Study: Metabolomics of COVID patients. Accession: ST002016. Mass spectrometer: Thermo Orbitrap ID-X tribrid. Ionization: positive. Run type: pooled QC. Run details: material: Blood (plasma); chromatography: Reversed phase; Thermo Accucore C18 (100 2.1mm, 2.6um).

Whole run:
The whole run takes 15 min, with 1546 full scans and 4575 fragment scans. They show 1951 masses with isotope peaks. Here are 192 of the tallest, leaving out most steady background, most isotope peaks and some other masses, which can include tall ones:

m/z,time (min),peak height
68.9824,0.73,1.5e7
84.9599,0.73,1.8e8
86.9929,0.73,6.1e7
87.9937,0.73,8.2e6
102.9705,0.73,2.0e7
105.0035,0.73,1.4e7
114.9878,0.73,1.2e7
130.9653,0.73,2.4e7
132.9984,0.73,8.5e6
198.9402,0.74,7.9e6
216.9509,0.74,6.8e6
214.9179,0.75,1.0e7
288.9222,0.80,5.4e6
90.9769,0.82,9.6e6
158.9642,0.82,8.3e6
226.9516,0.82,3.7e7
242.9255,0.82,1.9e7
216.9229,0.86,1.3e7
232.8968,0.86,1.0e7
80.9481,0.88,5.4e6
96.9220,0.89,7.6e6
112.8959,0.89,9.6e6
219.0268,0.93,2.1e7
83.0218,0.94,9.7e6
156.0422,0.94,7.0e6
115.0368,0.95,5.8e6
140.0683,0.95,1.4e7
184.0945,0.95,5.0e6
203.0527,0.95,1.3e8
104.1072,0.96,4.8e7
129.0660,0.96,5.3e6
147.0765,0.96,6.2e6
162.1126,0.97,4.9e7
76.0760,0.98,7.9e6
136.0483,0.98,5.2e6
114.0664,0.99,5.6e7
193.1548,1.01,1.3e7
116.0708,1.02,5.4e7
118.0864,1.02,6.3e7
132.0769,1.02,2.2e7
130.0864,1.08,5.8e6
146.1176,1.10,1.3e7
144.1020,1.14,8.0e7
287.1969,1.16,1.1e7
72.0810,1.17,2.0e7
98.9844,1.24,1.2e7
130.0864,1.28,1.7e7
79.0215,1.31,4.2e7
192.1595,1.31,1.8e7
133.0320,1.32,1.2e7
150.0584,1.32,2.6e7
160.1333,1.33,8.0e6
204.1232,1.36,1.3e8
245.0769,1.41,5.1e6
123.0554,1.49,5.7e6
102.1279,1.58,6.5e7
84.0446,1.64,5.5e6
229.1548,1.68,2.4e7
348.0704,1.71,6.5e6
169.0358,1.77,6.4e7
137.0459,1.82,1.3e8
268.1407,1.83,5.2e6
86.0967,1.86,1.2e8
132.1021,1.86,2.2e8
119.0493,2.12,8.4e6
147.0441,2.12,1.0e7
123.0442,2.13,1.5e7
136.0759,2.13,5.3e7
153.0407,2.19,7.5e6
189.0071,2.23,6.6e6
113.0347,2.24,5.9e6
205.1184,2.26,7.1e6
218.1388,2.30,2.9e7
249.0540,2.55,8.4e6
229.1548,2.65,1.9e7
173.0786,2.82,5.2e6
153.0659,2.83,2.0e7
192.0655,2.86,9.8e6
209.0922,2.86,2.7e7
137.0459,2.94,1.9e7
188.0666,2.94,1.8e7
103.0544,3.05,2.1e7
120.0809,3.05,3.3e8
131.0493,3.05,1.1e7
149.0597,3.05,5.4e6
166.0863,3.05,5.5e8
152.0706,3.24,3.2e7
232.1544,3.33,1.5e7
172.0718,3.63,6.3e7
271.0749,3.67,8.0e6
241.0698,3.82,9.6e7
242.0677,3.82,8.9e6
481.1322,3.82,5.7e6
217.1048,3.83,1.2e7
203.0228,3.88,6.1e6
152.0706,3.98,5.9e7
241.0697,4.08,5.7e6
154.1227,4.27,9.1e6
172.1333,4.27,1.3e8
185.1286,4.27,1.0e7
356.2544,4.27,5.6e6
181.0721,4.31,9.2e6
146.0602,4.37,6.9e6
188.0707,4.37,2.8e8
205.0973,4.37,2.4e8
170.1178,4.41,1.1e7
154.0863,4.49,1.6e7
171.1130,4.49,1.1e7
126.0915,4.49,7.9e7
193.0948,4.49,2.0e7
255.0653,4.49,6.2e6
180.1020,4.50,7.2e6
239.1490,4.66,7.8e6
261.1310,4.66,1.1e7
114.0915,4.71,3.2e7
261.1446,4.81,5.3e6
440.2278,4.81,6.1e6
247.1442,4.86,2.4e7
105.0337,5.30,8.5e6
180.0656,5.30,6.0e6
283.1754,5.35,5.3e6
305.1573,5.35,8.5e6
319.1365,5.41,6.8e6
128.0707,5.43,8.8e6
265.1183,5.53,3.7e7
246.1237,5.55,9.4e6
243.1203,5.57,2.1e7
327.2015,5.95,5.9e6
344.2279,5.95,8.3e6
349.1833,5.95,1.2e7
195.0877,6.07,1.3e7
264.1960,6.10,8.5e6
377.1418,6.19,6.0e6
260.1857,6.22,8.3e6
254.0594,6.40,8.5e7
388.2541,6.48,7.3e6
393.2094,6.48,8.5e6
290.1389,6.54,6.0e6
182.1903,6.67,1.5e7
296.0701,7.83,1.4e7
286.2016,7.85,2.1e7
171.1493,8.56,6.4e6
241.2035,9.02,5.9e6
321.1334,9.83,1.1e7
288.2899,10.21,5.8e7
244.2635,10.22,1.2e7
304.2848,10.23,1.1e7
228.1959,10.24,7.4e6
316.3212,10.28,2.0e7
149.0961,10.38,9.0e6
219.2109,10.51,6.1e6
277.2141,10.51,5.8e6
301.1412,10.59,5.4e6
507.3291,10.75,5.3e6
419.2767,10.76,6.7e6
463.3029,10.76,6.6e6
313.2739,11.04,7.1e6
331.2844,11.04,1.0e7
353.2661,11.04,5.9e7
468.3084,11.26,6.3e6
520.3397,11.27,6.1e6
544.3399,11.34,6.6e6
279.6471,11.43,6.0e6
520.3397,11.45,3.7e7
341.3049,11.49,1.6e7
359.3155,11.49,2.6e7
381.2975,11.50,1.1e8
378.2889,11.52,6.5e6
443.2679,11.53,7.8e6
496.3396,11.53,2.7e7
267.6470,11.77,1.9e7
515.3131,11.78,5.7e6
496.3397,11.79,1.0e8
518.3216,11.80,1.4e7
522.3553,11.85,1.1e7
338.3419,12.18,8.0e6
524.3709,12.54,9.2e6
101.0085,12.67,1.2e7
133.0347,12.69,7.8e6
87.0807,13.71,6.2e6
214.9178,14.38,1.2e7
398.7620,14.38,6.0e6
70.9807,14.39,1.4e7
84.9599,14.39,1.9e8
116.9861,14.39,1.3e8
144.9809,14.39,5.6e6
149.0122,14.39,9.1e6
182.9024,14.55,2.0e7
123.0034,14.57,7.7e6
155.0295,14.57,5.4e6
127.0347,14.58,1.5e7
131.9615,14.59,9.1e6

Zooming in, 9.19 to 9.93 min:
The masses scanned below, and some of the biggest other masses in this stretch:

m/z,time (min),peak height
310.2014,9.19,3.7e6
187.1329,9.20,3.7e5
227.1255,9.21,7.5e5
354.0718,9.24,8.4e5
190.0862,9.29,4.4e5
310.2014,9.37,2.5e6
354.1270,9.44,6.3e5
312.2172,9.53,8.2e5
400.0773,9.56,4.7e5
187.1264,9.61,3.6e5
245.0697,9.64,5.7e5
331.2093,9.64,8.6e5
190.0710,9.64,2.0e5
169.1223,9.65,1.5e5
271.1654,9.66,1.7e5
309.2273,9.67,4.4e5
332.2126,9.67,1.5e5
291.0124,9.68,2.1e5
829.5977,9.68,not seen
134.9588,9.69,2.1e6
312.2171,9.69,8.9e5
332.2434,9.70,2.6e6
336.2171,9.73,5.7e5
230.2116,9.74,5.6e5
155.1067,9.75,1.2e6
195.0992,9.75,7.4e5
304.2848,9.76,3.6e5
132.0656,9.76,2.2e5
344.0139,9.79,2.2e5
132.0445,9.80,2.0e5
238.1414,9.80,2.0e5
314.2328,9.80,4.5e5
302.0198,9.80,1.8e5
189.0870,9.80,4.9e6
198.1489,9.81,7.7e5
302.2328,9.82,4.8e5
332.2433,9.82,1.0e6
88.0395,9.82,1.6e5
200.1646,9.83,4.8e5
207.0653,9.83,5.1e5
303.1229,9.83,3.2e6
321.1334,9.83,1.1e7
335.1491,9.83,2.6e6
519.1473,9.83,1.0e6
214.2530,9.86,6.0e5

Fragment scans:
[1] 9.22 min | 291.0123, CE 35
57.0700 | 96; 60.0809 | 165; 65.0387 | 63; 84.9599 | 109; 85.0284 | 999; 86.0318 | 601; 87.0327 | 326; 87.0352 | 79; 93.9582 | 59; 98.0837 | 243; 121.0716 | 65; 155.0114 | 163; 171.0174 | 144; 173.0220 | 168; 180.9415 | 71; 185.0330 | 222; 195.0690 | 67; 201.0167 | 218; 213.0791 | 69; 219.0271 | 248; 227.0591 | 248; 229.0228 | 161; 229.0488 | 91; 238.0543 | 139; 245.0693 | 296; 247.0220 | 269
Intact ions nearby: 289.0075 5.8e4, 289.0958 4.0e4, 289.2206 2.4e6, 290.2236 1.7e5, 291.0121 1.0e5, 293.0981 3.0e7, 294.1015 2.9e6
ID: Neutral losses: CO2 to 247.0220. By mass alone: 85.0284 C4H5O2+, 65.0387 C5H5+, 60.0809 C3H10N+, 57.0700 C4H9+. Often a marker: 85.0284 (the acylcarnitine marker); isomers are possible.

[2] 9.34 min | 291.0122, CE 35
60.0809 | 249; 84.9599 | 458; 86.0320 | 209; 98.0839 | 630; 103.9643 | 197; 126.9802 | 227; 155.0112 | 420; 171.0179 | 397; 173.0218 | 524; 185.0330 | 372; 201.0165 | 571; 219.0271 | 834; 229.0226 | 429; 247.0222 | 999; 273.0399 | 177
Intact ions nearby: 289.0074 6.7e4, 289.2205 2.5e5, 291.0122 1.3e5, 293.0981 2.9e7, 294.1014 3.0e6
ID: Neutral losses: CO2 to 247.0222. By mass alone: 60.0809 C3H10N+.

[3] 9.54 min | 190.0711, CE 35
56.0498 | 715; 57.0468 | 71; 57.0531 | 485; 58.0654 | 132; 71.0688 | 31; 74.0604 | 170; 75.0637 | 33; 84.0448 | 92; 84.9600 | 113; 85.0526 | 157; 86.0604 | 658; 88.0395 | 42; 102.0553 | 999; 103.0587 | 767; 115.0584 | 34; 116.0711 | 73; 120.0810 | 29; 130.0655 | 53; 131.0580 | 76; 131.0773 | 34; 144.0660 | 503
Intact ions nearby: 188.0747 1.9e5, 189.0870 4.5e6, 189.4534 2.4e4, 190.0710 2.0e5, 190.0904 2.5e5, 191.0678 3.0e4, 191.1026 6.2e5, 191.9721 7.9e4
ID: The ion is C7H12NO5+. (p = 0.99).
Peak assignments: 56.0498 = C3H6N+ loss of C4H6O5; 58.0654 = C3H8N+ loss of C4H4O5; 74.0604 = C3H8NO+ loss of C4H4O4; 84.0448 = C4H6NO+ loss of C3H6O4; 86.0604 = C4H8NO+ loss of C3H4O4; 88.0395 = C3H6NO2+ loss of C4H6O3; 102.0553 = C4H8NO2+ loss of C3H4O3; 116.0711 = C5H10NO2+ loss of C2H2O3; 144.0660 = C6H10NO3+ loss of CH2O2

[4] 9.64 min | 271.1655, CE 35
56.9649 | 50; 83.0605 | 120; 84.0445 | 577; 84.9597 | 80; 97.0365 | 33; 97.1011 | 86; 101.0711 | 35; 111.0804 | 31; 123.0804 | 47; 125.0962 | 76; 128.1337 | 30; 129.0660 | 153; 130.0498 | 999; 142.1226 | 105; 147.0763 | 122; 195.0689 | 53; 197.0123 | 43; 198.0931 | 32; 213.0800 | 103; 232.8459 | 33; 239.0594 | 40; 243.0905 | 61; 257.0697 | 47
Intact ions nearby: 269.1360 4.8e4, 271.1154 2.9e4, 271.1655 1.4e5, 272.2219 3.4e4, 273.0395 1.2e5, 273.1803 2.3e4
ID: C13H23N2O4+; most likely C13H22N2O4 as [M+H]+. No structure assigned. (p = 0.90).
Peak assignments: 83.0605 = C4H7N2+ loss of C9H16O4; 84.0445 = C4H6NO+ loss of C9H17NO3; 97.1011 = C7H13+ loss of C6H10N2O4; 123.0804 = C8H11O+ loss of C5H12N2O3; 125.0962 = C8H13O+ loss of C5H10N2O3; 129.0660 = C5H9N2O2+ loss of C8H14O2; 130.0498 = C5H8NO3+ loss of C8H15NO; 142.1226 = C8H16NO+ loss of C5H7NO3; 147.0763 = C5H11N2O3+ loss of C8H12O

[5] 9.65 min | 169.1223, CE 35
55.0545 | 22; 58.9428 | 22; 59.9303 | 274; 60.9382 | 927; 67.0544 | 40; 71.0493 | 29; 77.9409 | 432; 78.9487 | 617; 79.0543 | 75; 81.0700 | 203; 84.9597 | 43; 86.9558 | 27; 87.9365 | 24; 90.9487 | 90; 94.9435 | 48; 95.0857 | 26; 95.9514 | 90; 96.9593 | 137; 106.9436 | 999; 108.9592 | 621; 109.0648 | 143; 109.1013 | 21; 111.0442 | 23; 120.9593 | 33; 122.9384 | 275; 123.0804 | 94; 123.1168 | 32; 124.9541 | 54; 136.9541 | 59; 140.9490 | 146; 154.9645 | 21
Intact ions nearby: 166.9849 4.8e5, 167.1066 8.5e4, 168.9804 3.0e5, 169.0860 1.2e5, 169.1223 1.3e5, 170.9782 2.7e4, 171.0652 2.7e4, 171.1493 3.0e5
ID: Tentative composition C10H17O2+. Some main peaks are unassigned, so the spectrum may be mixed. The spectrum may be mixed.

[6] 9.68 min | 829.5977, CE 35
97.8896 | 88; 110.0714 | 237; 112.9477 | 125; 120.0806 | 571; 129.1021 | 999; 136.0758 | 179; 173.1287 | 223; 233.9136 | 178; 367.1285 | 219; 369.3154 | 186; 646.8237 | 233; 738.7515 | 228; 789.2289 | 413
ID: By mass alone: 173.1287 C8H17N2O2+, 136.0758 C8H10NO+, 129.1021 C6H13N2O+, 120.0806 C8H10N+, 110.0714 C5H8N3+. Often a marker: 136.0758 (tyrosine immonium), 120.0806 (phenylalanine immonium), 110.0714 (histidine immonium); isomers are possible.

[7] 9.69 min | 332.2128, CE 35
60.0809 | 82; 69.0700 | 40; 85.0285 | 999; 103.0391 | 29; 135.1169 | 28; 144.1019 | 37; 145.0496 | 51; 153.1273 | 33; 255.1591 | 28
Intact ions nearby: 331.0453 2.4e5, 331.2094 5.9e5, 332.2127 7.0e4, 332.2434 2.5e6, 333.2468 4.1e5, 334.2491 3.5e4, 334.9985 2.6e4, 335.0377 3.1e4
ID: By mass alone: 85.0285 C4H5O2+, 60.0809 C3H10N+. Often a marker: 85.0285 (the acylcarnitine marker); isomers are possible. The spectrum may be mixed.

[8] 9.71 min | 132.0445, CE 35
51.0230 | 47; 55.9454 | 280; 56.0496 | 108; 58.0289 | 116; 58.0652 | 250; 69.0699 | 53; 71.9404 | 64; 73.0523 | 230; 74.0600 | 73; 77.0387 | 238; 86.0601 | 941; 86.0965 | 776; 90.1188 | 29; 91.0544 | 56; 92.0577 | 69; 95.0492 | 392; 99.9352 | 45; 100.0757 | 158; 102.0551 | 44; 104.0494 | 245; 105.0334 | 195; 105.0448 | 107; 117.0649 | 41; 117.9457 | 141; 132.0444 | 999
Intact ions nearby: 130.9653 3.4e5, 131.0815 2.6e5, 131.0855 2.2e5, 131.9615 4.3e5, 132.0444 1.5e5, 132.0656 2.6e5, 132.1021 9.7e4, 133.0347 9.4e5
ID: Tentative composition C8H6NO+. This spectrum alone may not be enough to confirm it. Some main peaks are unassigned, so the spectrum may be mixed. The spectrum may be mixed.

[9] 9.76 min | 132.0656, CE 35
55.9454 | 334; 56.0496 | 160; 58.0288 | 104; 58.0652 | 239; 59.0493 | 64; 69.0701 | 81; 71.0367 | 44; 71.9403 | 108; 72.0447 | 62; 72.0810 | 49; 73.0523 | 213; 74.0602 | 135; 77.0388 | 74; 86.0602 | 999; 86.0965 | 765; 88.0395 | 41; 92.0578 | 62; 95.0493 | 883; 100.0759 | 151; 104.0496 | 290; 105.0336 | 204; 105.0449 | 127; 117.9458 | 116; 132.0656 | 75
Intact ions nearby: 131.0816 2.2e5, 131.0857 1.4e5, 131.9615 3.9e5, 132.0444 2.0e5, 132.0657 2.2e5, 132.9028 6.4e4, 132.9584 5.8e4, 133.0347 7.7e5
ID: C5H10NO3+; most likely C5H9NO3 as [M+H]+. No structure assigned. The spectrum may be mixed.

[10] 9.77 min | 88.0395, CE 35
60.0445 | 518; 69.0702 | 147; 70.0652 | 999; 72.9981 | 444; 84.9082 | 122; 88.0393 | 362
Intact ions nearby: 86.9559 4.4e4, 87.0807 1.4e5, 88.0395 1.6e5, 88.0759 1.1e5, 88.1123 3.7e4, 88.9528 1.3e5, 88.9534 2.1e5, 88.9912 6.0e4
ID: Neutral losses: CO to 60.0445. By mass alone: 60.0445 C2H6NO+. The spectrum may be mixed.

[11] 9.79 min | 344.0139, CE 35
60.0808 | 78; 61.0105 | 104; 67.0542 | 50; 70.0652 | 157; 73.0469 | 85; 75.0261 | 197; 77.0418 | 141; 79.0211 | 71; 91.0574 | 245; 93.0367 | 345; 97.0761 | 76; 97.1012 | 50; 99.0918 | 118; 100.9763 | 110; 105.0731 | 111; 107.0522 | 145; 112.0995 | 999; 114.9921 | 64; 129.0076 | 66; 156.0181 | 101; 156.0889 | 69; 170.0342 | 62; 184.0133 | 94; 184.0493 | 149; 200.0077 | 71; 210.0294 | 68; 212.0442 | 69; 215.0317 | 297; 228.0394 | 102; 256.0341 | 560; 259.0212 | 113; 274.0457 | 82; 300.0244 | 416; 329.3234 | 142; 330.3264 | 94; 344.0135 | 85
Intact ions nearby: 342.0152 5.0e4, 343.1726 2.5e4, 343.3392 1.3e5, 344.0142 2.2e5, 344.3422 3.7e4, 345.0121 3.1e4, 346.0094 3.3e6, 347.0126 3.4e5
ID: Neutral losses: CO2 to 300.0244. By mass alone: 99.0918 C5H11N2+, 97.1012 C7H13+, 97.0761 C5H9N2+, 70.0652 C4H8N+, 67.0542 C5H7+, 60.0808 C3H10N+. Often a marker: 70.0652 (proline immonium); isomers are possible.

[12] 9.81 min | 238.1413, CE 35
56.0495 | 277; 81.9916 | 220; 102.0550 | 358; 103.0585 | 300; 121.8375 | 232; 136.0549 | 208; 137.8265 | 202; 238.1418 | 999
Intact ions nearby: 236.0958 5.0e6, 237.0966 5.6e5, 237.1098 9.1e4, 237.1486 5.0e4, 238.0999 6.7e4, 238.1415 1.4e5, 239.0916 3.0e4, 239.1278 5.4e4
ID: The ion is C11H21NNaO3+. This ion alone may not settle the call.

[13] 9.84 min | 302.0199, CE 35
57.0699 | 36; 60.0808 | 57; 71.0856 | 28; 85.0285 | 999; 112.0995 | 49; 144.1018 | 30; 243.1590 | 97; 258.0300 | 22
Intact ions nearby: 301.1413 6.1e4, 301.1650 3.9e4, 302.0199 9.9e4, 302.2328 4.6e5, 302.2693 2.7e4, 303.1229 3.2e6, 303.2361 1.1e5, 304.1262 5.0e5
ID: By mass alone: 85.0285 C4H5O2+, 60.0808 C3H10N+. Often a marker: 85.0285 (the acylcarnitine marker); isomers are possible. The spectrum may be mixed.

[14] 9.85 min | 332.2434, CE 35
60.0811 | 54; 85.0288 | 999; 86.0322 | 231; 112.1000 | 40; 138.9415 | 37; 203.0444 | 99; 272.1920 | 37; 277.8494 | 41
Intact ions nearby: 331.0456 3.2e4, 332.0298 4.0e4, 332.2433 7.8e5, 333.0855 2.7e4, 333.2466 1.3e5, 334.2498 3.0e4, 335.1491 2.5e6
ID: CAR 10:0;O, C17H33NO5, [M+H]+; acylcarnitine by its class-specific fragments.
Peak assignments: 60.0811 = C3H10N+; 85.0288 = C4H5O2+

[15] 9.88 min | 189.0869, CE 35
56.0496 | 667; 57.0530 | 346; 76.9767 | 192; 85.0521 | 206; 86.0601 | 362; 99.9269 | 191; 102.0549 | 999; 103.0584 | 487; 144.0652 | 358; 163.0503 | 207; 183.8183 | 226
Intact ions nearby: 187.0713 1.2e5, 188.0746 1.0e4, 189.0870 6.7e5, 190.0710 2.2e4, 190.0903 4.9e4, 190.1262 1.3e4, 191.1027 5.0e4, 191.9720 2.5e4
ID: The ion is C7H13N2O4+. (p = 0.94).
Peak assignments: 56.0496 = C3H6N+ loss of C4H7NO4; 86.0601 = C4H8NO+ loss of C3H5NO3; 102.0549 = C4H8NO2+ loss of C3H5NO2; 144.0652 = C6H10NO3+ loss of CH3NO

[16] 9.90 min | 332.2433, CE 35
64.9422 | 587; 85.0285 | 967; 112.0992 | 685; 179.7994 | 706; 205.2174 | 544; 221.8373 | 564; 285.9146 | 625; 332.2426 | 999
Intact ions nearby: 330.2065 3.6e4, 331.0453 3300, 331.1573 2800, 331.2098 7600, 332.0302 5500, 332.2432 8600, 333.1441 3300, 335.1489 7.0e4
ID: Tentative composition C17H34NO5+. A better scan would help confirm this. Some main peaks are unassigned, so the spectrum may be mixed.

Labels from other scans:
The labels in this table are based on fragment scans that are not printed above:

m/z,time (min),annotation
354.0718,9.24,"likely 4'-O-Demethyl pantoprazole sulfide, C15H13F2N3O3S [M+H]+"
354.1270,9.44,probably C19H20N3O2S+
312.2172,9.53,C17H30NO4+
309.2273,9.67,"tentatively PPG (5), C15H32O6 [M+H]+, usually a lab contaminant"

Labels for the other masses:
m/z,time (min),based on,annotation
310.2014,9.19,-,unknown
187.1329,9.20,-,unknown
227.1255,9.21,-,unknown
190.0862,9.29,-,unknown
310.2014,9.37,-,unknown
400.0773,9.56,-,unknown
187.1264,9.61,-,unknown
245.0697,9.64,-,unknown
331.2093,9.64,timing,"probably [M+Na]+ of the molecule that gives 309.2273 (tentatively PPG (5)), usually a lab contaminant"
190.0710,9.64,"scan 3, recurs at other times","C7H12NO5+ (perhaps background, or a peak's tail)"
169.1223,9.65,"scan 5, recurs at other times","tentatively C10H17O2+ (the spectrum may be mixed) (perhaps background, or a peak's tail)"
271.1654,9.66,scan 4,probably C13H22N2O4 [M+H]+
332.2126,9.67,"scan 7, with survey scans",probably an isotope peak of 331.2093
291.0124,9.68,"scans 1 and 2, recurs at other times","unknown (perhaps background, or a peak's tail)"
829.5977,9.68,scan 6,unknown
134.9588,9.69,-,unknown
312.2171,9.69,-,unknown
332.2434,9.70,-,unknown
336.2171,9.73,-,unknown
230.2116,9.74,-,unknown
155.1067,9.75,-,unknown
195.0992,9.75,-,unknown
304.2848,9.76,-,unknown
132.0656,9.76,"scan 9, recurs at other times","probably C5H9NO3 [M+H]+ (the spectrum may be mixed) (perhaps background, or a peak's tail)"
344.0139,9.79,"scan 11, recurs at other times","unknown (perhaps background, or a peak's tail)"
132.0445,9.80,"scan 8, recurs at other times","tentatively C8H6NO+ (the spectrum may be mixed) (perhaps background, or a peak's tail)"
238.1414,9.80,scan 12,probably C11H21NNaO3+
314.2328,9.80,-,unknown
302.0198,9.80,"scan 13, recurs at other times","unknown (perhaps background, or a peak's tail)"
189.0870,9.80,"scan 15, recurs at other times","C7H13N2O4+ (perhaps background, or a peak's tail)"
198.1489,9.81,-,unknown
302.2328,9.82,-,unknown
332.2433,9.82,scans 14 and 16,"CAR 10:0;O, C17H33NO5 [M+H]+"
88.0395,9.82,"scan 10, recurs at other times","unknown (perhaps background, or a peak's tail)"
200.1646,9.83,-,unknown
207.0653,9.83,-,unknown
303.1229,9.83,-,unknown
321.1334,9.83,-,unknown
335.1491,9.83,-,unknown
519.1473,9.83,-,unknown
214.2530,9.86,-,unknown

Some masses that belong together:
- At 9.67 min, 2 masses probably come from one molecule, tentatively PPG (5) (C15H32O6), usually a lab contaminant: 309.2273 [M+H]+ and 331.2093 [M+Na]+.